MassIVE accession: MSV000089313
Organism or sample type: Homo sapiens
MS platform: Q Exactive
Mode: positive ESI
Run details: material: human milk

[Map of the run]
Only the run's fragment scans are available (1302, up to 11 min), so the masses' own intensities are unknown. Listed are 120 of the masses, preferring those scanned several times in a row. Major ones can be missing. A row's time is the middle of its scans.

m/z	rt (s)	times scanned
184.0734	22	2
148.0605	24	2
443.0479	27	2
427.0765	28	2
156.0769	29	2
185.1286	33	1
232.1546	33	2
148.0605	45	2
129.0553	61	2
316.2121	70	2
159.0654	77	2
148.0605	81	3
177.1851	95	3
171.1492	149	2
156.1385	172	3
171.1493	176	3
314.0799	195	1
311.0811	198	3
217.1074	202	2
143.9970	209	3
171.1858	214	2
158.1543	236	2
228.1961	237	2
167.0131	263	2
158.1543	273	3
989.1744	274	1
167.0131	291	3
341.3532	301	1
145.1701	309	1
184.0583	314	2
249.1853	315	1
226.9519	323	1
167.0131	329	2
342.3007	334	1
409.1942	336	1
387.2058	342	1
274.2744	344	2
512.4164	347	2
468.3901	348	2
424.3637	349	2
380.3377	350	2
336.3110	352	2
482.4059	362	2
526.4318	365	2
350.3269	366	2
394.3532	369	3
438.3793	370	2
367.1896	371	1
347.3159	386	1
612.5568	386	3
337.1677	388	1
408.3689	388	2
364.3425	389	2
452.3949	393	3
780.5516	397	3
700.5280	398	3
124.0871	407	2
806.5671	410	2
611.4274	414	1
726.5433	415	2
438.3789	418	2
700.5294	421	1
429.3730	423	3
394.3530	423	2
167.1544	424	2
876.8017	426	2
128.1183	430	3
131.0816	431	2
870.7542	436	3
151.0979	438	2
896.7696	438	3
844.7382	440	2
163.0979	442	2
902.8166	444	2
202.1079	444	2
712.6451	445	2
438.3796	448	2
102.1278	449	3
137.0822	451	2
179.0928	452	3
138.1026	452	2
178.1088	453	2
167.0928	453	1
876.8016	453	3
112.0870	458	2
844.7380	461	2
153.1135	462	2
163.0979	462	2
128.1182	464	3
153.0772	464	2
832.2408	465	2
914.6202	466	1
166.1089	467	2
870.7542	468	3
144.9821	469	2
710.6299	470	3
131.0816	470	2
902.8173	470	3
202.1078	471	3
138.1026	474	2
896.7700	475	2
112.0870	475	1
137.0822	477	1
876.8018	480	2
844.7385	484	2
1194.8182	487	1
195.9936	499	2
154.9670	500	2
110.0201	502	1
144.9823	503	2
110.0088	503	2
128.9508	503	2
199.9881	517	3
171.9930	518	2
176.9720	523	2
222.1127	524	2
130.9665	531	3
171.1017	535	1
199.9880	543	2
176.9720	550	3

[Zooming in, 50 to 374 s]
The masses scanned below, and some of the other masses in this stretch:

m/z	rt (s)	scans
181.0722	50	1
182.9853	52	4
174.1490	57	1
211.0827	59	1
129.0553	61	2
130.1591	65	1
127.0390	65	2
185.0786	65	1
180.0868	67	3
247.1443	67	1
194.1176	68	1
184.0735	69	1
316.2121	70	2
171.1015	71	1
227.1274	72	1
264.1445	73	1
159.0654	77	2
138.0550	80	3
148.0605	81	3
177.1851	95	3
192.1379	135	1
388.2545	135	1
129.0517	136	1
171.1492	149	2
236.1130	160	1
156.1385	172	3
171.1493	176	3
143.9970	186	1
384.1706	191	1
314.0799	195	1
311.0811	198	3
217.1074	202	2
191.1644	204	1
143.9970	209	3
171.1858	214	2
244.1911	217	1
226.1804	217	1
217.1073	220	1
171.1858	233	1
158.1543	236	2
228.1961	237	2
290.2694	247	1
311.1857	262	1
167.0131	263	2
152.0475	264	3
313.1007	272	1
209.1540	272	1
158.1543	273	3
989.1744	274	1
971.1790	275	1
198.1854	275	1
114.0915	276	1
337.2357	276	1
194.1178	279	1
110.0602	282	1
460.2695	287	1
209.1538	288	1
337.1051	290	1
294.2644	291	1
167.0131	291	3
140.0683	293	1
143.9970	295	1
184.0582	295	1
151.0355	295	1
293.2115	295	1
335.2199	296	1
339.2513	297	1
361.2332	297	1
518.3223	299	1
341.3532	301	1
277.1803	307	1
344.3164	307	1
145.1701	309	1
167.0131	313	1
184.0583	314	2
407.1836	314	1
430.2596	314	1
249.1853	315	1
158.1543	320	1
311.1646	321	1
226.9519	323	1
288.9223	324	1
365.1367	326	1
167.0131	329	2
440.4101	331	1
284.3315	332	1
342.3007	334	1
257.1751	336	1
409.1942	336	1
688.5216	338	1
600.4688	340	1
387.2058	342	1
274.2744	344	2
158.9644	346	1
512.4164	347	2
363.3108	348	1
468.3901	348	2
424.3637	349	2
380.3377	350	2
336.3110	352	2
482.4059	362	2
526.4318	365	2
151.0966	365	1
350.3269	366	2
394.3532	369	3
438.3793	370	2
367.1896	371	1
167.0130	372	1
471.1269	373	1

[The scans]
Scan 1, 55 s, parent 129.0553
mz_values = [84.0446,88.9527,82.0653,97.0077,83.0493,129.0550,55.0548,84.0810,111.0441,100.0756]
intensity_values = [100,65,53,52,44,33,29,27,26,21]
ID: Mass differences fit H2O to 111.0441, CH2O2 to 83.0493, C2H2O3 to 55.0548. By mass alone: 111.0441 C6H7O2+, 84.0446 C4H6NO+, 83.0493 C5H7O+, 55.0548 C4H7+. No confident formula. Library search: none.

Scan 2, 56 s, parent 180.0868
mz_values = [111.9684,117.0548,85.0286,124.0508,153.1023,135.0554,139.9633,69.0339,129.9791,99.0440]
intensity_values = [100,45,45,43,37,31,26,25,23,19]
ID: Ion C6H14NO5+, likely [M+NH4]+ of C6H10O5; structure open. Some main peaks are unassigned, so the spectrum may be mixed.

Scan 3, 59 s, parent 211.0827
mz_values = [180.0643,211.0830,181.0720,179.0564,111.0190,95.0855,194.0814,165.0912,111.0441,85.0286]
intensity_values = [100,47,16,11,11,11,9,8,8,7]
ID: Ion C8H11N4O3+, likely [M+H]+ of C8H10N4O3; structure open. (p = 0.76).
Candidates for C8H10N4O3 [M+H]+, with the chance of each: 0.05 5-methoxy-1,7-dimethylpyrazolo[5,4-d]pyrimidine-4,6-dione, COn1c(=O)c2cnn(C)c2n(C)c1=O; 0.03 6-methoxy-1,4-dimethylpyrazolo[4,5-d]pyrimidine-5,7-dione, COn1c(=O)c2c(cnn2C)n(C)c1=O; 0.03 5-methoxy-2,7-dimethylpyrazolo[3,4-d]pyrimidine-4,6-dione, COn1c(=O)c2cn(C)nc2n(C)c1=O; 0.89 none of these
Peak assignments: 211.0830 C8H11N4O3+ (precursor); 181.0720 C7H9N4O2+ (CH2O lost); 180.0643 C7H8N4O2+•; 179.0564 C7H7N4O2+ (CH4O lost); 111.0441 C6H7O2+ (C2H4N4O lost); 111.0190 C4H3N2O2+ (C4H8N2O lost); 85.0286 C4H5O2+ (C4H6N4O lost)

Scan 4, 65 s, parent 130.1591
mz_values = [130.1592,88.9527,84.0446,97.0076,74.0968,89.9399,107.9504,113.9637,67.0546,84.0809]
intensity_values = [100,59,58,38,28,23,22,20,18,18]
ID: The ion is C8H20N+. This scan alone may not settle the call. Some main peaks are unassigned, so the spectrum may be mixed.

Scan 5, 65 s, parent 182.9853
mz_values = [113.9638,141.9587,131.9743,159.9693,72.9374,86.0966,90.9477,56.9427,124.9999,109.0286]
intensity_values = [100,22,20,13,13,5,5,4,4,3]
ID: Likely inorganic or metal-containing ion. (p = 0.80)

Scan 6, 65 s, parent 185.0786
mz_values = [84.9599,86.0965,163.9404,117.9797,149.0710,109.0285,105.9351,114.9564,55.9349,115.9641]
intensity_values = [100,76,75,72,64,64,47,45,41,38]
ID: By mass alone: 109.0285 C6H5O2+. No confident formula. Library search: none.

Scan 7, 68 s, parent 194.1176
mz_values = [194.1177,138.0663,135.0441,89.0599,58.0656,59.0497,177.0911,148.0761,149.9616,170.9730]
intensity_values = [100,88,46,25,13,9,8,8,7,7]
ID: Ion C11H16NO2+, likely [M+H]+ of C11H15NO2; structure open. (p = 0.81).
Candidates for C11H15NO2 [M+H]+, with the chance of each: 0.14 1,3-Benzodioxolylbutanamine, CCC(N)Cc1ccc2c(c1)OCO2; 0.09 CC(N)CCc1ccc2cc1OCO2; 0.06 4-(1,3-benzodioxol-4-yl)butan-2-amine, CC(N)CCc1cccc2c1OCO2; 0.71 none of these
Peak assignments: 194.1177 C11H16NO2+ (precursor); 177.0911 C11H13O2+ (NH3 lost); 148.0761 C9H10NO+ (C2H6O lost); 135.0441 C8H7O2+ (C3H9N lost); 59.0497 C3H7O+ (C8H9NO lost); 58.0656 C3H8N+ (C8H8O2 lost)

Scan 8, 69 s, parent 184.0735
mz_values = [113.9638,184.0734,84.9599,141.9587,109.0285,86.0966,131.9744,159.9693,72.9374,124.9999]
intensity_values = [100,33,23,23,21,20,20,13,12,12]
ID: The ion is C5H15NO4P+. Some main peaks are unassigned, so the spectrum may be mixed.

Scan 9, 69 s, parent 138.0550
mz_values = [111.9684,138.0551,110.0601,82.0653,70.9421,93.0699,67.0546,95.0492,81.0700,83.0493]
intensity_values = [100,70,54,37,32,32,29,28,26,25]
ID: The ion is C7H8NO2+.

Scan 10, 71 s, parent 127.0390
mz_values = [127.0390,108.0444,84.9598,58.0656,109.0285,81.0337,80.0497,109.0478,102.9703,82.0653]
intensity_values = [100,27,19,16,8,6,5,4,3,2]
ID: The ion is C6H7O3+.

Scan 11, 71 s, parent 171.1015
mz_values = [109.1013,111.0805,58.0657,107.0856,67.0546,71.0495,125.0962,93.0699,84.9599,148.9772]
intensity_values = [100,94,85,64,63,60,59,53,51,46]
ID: Ion C9H15O3+, likely [M+H]+ of C9H14O3; structure open. (p = 0.75).
Peak assignments: 125.0962 C8H13O+ (CH2O2 lost); 111.0805 C7H11O+ (C2H4O2 lost); 109.1013 C8H13+ (CH2O3 lost); 107.0856 C8H11+ (CH2O2 + H2O lost); 93.0699 C7H9+ (C2H6O3 lost); 71.0495 C4H7O+ (C5H8O2 lost); 67.0546 C5H7+ (C4H8O3 lost)

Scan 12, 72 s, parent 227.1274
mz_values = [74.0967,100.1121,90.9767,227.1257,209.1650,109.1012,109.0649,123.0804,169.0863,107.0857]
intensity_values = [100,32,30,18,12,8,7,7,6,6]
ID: The ion is C12H19O4+. This scan alone may not settle the call. Some main peaks are unassigned, so the spectrum may be mixed.

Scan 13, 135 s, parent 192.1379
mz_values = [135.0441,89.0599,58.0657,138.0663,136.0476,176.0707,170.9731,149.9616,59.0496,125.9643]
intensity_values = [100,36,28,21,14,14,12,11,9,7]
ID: By mass alone: 59.0496 C3H7O+, 58.0657 C3H8N+. No confident formula. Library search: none.

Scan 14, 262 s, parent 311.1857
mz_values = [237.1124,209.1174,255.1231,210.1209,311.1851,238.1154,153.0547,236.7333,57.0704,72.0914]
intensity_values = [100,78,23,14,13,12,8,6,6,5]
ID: Ion C17H27O5+, likely [M+H]+ of C17H26O5; structure open. (p = 0.80).
Peak assignments: 311.1851 C17H27O5+ (precursor); 255.1231 C13H19O5+ (C4H8 lost); 237.1124 C13H17O4+ (C4H10O lost); 209.1174 C12H17O3+ (C5H10O2 lost); 153.0547 C8H9O3+ (C9H18O2 lost); 57.0704 C4H9+

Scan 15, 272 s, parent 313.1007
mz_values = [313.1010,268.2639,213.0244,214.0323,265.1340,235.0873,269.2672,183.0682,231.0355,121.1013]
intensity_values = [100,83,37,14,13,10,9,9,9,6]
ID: By mass alone: 121.1013 C9H13+. No confident formula. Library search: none.

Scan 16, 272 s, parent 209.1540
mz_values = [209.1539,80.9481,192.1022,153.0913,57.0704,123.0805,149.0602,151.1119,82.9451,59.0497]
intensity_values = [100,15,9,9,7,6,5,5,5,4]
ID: Best ion formula, uncertain: C13H21O2+.

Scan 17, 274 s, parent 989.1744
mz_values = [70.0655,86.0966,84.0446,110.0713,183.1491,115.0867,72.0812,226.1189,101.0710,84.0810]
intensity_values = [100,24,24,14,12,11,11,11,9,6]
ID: By mass alone: 115.0867 C5H11N2O+, 110.0713 C5H8N3+, 101.0710 C4H9N2O+, 86.0966 C5H12N+, 84.0810 C5H10N+, 84.0446 C4H6NO+, 72.0812 C4H10N+, 70.0655 C4H8N+. No confident formula. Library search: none.

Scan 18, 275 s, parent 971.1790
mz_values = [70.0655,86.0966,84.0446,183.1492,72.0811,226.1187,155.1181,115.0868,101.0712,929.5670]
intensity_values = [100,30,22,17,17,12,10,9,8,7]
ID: By mass alone: 155.1181 C8H15N2O+, 115.0868 C5H11N2O+, 101.0712 C4H9N2O+, 86.0966 C5H12N+, 84.0446 C4H6NO+, 72.0811 C4H10N+, 70.0655 C4H8N+. No confident formula. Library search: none.

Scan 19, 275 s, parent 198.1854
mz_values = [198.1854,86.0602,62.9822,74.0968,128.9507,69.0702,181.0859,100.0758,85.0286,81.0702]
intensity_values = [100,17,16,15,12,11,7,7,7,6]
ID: Ion C12H24NO+, likely [M+H]+ of C12H23NO; structure open. (p = 0.82).
Candidates for C12H23NO [M+H]+, with the chance of each: 0.12 Azacyclotridecan-2-one, O=C1CCCCCCCCCCCN1; 0.06 3-[(Z)-2,5-dimethylhex-2-enyl]morpholine, CC(=CCC(C)C)CC1COCCN1; 0.05 3-(3-ethyl-2-methylpent-2-enyl)morpholine, CCC(CC)=C(C)CC1COCCN1; 0.05 3-[(Z)-2,4-dimethylhex-2-enyl]morpholine, CCC(C)C=C(C)CC1COCCN1; 0.04 3-[(E)-2,3,4-trimethylpent-2-enyl]morpholine, CC(CC1COCCN1)=C(C)C(C)C; 0.68 none of these
Peak assignments: 198.1854 C12H24NO+ (precursor); 100.0758 C5H10NO+ (C7H14 lost); 86.0602 C4H8NO+ (C8H16 lost); 81.0702 C6H9+ (C6H15NO lost); 74.0968 C4H12N+ (C8H12O lost); 69.0702 C5H9+ (C7H15NO lost)

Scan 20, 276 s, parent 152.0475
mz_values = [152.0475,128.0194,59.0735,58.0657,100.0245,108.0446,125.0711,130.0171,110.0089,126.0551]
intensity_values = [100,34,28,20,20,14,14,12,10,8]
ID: The ion is C6H11KNO+. This ion alone may not settle the call.

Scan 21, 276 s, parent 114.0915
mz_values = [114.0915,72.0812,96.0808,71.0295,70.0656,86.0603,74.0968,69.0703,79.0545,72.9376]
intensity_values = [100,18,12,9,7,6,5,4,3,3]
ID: Ion C6H12NO+, likely [M+H]+ of C6H11NO; structure open. (p = 0.86).
Candidates for C6H11NO [M+H]+, with the chance of each: 0.08 3-iminohexan-2-one, CCCC(=N)C(C)=O; 0.05 2-Acetylpyrrolidine, CC(=O)C1CCCN1; 0.03 5-iminohexan-2-one, CC(=N)CCC(C)=O; 0.84 none of these
Peak assignments: 114.0915 C6H12NO+ (precursor); 96.0808 C6H10N+ (H2O lost); 86.0603 C4H8NO+ (C2H4 lost); 79.0545 C6H7+ (H2O + NH3 lost); 72.0812 C4H10N+ (C2H2O lost); 70.0656 C4H8N+ (C2H4O lost); 69.0703 C5H9+ (CH3NO lost)

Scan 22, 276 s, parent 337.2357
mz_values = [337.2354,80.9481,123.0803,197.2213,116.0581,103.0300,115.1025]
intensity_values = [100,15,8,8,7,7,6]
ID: Best ion formula, uncertain: C18H34NaO4+. This scan alone may not settle the call.

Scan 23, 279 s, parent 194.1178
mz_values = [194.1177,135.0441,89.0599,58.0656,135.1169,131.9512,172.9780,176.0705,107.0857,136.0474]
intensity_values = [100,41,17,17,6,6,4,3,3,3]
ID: Best ion formula, uncertain: C11H16NO2+. (p = 0.66).
Candidates for C11H16NO2 [M]+, with the chance of each: 0.42 (3-carboxyphenyl)methyl-trimethylazanium, C[N+](C)(C)Cc1cccc(C(=O)O)c1; 0.05 (4-carboxyphenyl)methyl-trimethylazanium, C[N+](C)(C)Cc1ccc(C(=O)O)cc1; 0.53 none of these
Peak assignments: 194.1177 C11H16NO2+ (precursor); 135.1169 C10H15+ (CHNO2 lost); 135.0441 C8H7O2+ (C3H9N lost); 107.0857 C8H11+ (C3H5NO2 lost); 58.0656 C3H8N+ (C8H8O2 lost)

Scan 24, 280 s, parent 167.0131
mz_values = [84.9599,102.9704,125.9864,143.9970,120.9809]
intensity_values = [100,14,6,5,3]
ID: Likely inorganic or metal-containing ion. (p = 0.80)

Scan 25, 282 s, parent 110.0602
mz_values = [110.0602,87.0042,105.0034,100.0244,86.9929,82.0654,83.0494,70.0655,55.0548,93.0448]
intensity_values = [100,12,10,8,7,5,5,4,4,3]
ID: Best ion formula, uncertain: C6H8NO+. This scan alone may not settle the call.

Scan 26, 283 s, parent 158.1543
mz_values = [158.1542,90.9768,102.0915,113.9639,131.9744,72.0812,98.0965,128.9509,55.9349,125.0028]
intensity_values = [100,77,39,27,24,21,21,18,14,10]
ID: Ion C9H20NO+, likely [M+H]+ of C9H19NO; structure open.

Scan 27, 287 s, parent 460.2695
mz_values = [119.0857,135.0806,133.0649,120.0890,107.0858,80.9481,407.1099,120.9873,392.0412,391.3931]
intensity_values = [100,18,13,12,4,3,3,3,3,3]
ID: Ion C26H38NO6+, likely [M+NH4]+ of C26H34O6; structure open. This scan alone may not settle the call. (p = 0.76).
Peak assignments: 135.0806 C9H11O+; 133.0649 C9H9O+; 119.0857 C9H11+; 107.0858 C8H11+

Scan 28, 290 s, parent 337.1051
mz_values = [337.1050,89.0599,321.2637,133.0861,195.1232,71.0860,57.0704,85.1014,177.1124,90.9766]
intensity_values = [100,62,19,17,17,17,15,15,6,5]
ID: [M+Na]+ of C18H18O5, probably Diethylene glycol dibenzoate, O=C(OCCOCCOC(=O)c1ccccc1)c1ccccc1. This ion alone may not settle the call. (p = 0.79).
Peak assignments: 337.1050 C18H18NaO5+ (precursor); 85.1014 C6H13+; 71.0860 C5H11+; 57.0704 C4H9+

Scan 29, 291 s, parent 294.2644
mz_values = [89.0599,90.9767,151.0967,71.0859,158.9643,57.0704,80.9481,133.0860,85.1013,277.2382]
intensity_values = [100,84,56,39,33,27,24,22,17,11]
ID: Ion C15H36NO4+, likely [M+NH4]+ of C15H32O4; structure open. (p = 0.90). Class: Organooxygen compounds.
Candidates for C15H32O4 [M+NH4]+, with the chance of each: 0.44 2-[2-(2-nonoxyethoxy)ethoxy]ethanol, CCCCCCCCCOCCOCCOCCO; 0.03 2-[2-[2-(7-methyloctoxy)ethoxy]ethoxy]ethanol, CC(C)CCCCCCOCCOCCOCCO; 0.03 2-[2-[2-(6-methyloctoxy)ethoxy]ethoxy]ethanol, CCC(C)CCCCCOCCOCCOCCO; 0.03 2-[2-[2-(2-methyloctoxy)ethoxy]ethoxy]ethanol, CCCCCCC(C)COCCOCCOCCO; 0.47 none of these
Peak assignments: 277.2382 C15H33O4+ (NH3 lost); 151.0967 C6H15O4+ (C9H21N lost); 85.1013 C6H13+; 71.0859 C5H11+; 57.0704 C4H9+

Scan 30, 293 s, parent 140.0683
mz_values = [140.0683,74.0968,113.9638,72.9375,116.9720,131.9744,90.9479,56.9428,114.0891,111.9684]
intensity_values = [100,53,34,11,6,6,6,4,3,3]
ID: No confident formula. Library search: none.

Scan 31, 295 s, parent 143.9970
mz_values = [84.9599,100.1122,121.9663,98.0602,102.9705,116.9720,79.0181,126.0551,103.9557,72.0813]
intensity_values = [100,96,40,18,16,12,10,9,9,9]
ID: Likely inorganic or metal-containing ion. This scan alone may not settle the call. (p = 0.78)

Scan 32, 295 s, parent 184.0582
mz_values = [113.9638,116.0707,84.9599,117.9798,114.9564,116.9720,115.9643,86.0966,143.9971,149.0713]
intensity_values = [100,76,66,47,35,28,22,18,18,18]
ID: Best ion formula, uncertain: C6H11NNaO4+. This scan alone may not settle the call. Some main peaks are unassigned, so the spectrum may be mixed.

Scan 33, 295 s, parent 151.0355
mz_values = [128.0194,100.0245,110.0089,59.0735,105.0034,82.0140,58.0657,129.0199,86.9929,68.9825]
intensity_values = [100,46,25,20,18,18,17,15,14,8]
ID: Probably not a sample metabolite as such: magnesium adduct ion, MgC5H7N2O2+. This scan alone may not settle the call. (p = 0.77)

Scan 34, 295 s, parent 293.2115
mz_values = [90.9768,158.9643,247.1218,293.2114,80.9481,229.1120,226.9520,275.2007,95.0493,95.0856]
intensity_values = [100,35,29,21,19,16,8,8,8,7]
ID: The ion is C18H29O3+. This scan alone may not settle the call. Some main peaks are unassigned, so the spectrum may be mixed.

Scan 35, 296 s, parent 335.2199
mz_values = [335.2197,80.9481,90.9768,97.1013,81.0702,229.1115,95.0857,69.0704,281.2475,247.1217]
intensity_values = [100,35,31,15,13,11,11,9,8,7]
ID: The ion is C18H32NaO4+. This ion alone may not settle the call.

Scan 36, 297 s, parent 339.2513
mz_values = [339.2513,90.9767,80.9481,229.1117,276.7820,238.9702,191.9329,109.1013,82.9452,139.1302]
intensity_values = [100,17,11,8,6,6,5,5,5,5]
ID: The ion is C18H36NaO4+. This ion alone may not settle the call.

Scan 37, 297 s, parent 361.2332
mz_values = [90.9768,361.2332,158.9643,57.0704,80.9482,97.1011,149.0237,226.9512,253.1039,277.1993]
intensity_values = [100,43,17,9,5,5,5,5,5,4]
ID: By mass alone: 97.1011 C7H13+, 57.0704 C4H9+. No confident formula. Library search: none.

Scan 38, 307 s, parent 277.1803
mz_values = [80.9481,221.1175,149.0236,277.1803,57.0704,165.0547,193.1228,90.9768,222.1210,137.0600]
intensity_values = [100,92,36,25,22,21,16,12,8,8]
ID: The ion is C17H25O3+. This scan alone may not settle the call. (p = 0.94).
Peak assignments: 277.1803 C17H25O3+ (precursor); 221.1175 C13H17O3+ (C4H8 lost); 193.1228 C12H17O2+ (C5H8O lost); 165.0547 C9H9O3+ (C8H16 lost); 149.0236 C8H5O3+ (C9H20 lost); 137.0600 C8H9O2+ (C9H16O lost); 57.0704 C4H9+

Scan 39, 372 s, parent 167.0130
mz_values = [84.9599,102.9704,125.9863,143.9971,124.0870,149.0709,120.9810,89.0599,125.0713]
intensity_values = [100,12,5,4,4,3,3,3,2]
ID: Likely inorganic or metal-containing ion. (p = 0.80)

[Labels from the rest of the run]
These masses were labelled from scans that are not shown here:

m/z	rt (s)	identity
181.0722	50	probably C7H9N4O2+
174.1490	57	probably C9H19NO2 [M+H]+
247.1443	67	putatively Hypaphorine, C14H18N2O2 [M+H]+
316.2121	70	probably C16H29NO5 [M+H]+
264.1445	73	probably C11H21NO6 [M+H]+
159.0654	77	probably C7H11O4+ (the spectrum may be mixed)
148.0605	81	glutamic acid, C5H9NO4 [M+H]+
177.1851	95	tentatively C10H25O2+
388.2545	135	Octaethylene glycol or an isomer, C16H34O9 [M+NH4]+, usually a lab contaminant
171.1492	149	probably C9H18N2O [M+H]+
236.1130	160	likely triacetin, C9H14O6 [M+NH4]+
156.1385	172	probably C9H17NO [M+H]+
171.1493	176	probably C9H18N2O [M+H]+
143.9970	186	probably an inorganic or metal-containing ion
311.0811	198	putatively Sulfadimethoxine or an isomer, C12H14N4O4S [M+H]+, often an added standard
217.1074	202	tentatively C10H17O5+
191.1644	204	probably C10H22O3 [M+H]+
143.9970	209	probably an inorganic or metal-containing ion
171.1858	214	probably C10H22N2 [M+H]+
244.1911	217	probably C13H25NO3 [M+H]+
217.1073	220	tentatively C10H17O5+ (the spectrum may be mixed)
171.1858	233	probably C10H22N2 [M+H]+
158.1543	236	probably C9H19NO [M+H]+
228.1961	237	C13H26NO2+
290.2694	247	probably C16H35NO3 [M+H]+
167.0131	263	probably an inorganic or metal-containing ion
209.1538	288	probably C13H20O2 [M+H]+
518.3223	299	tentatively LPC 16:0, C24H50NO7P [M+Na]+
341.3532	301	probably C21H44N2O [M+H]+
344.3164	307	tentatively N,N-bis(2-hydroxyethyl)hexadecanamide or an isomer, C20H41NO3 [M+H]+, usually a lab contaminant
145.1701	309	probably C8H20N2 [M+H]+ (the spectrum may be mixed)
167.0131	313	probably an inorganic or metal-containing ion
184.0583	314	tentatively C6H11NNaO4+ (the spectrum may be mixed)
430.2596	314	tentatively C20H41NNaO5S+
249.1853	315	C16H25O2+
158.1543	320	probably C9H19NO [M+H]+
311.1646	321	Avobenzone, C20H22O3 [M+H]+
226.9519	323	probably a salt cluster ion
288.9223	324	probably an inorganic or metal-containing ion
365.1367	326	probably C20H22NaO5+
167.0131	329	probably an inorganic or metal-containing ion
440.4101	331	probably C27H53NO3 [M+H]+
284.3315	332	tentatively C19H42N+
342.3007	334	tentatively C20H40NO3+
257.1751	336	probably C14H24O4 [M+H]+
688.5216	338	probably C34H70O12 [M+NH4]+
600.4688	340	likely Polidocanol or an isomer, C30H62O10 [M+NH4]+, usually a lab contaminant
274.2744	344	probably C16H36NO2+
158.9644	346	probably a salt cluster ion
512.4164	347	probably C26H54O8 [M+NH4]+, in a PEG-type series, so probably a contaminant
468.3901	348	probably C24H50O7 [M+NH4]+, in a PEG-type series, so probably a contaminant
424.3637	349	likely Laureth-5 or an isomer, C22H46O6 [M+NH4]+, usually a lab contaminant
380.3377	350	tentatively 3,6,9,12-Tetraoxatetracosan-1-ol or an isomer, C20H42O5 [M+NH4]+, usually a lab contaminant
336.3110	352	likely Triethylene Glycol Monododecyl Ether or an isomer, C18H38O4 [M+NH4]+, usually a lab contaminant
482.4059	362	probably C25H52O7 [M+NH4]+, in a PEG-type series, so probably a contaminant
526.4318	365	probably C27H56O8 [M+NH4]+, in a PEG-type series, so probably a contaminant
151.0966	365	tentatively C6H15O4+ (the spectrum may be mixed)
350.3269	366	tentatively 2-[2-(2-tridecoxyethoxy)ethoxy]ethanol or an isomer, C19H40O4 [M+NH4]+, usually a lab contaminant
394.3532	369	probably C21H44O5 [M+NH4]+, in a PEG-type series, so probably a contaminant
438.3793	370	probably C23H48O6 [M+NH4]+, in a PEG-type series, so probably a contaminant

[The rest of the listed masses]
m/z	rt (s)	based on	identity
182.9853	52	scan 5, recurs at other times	probably an inorganic or metal-containing ion (perhaps background, or a peak's tail)
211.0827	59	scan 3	probably C8H10N4O3 [M+H]+
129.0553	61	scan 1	unlabelled
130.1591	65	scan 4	probably C8H20N+ (the spectrum may be mixed)
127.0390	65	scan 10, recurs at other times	probably C6H7O3+ (perhaps background, or a peak's tail)
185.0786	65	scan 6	unlabelled
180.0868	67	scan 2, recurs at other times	probably C6H10O5 [M+NH4]+ (the spectrum may be mixed) (perhaps background, or a peak's tail)
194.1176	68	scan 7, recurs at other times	probably C11H15NO2 [M+H]+ (perhaps background, or a peak's tail)
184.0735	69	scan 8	probably C5H15NO4P+ (the spectrum may be mixed)
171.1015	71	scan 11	probably C9H14O3 [M+H]+
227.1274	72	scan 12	probably C12H19O4+ (the spectrum may be mixed)
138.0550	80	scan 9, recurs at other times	probably C7H8NO2+ (perhaps background, or a peak's tail)
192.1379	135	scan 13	unlabelled
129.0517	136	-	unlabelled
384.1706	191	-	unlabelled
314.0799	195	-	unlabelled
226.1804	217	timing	probably [M+H-H2O]+ of the molecule that gives 244.1911 (C13H25NO3)
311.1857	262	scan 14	probably C17H26O5 [M+H]+
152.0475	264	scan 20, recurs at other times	probably C6H11KNO+ (perhaps background, or a peak's tail)
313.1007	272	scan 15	unlabelled
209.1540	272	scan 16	tentatively C13H21O2+
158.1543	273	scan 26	probably C9H19NO [M+H]+
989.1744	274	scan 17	unlabelled
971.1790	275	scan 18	unlabelled
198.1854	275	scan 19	probably C12H23NO [M+H]+
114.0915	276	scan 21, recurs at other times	probably C6H11NO [M+H]+ (perhaps background, or a peak's tail)
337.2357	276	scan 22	tentatively C18H34NaO4+
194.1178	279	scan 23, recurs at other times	tentatively C11H16NO2+ (perhaps background, or a peak's tail)
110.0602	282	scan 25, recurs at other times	tentatively C6H8NO+ (perhaps background, or a peak's tail)
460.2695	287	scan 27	probably C26H34O6 [M+NH4]+
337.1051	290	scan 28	likely Diethylene glycol dibenzoate, C18H18O5 [M+Na]+, usually a lab contaminant
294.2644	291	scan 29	probably C15H32O4 [M+NH4]+
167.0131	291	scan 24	probably an inorganic or metal-containing ion
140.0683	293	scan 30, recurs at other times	unlabelled (perhaps background, or a peak's tail)
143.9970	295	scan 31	probably an inorganic or metal-containing ion
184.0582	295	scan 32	tentatively C6H11NNaO4+ (the spectrum may be mixed)
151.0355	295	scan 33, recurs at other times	probably a magnesium adduct ion (perhaps background, or a peak's tail)
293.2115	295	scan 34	probably C18H29O3+ (the spectrum may be mixed)
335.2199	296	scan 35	probably C18H32NaO4+
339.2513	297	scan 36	probably C18H36NaO4+
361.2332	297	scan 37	unlabelled
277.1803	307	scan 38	probably C17H25O3+
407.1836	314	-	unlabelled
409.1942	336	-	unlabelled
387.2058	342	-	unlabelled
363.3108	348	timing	probably [M+H]+ of the molecule that gives 380.3377 (tentatively 3,6,9,12-Tetraoxatetracosan-1-ol or an isomer), usually a lab contaminant
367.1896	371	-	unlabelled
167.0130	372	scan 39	probably an inorganic or metal-containing ion
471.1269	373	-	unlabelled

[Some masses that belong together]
- At 217 s, 2 masses probably come from one molecule, C13H25NO3: 244.1911 [M+H]+ and 226.1804 [M+H-H2O]+.
- At 350 s, 2 masses probably come from one molecule, tentatively 3,6,9,12-Tetraoxatetracosan-1-ol or an isomer (C20H42O5), usually a lab contaminant: 380.3377 [M+NH4]+ and 363.3108 [M+H]+.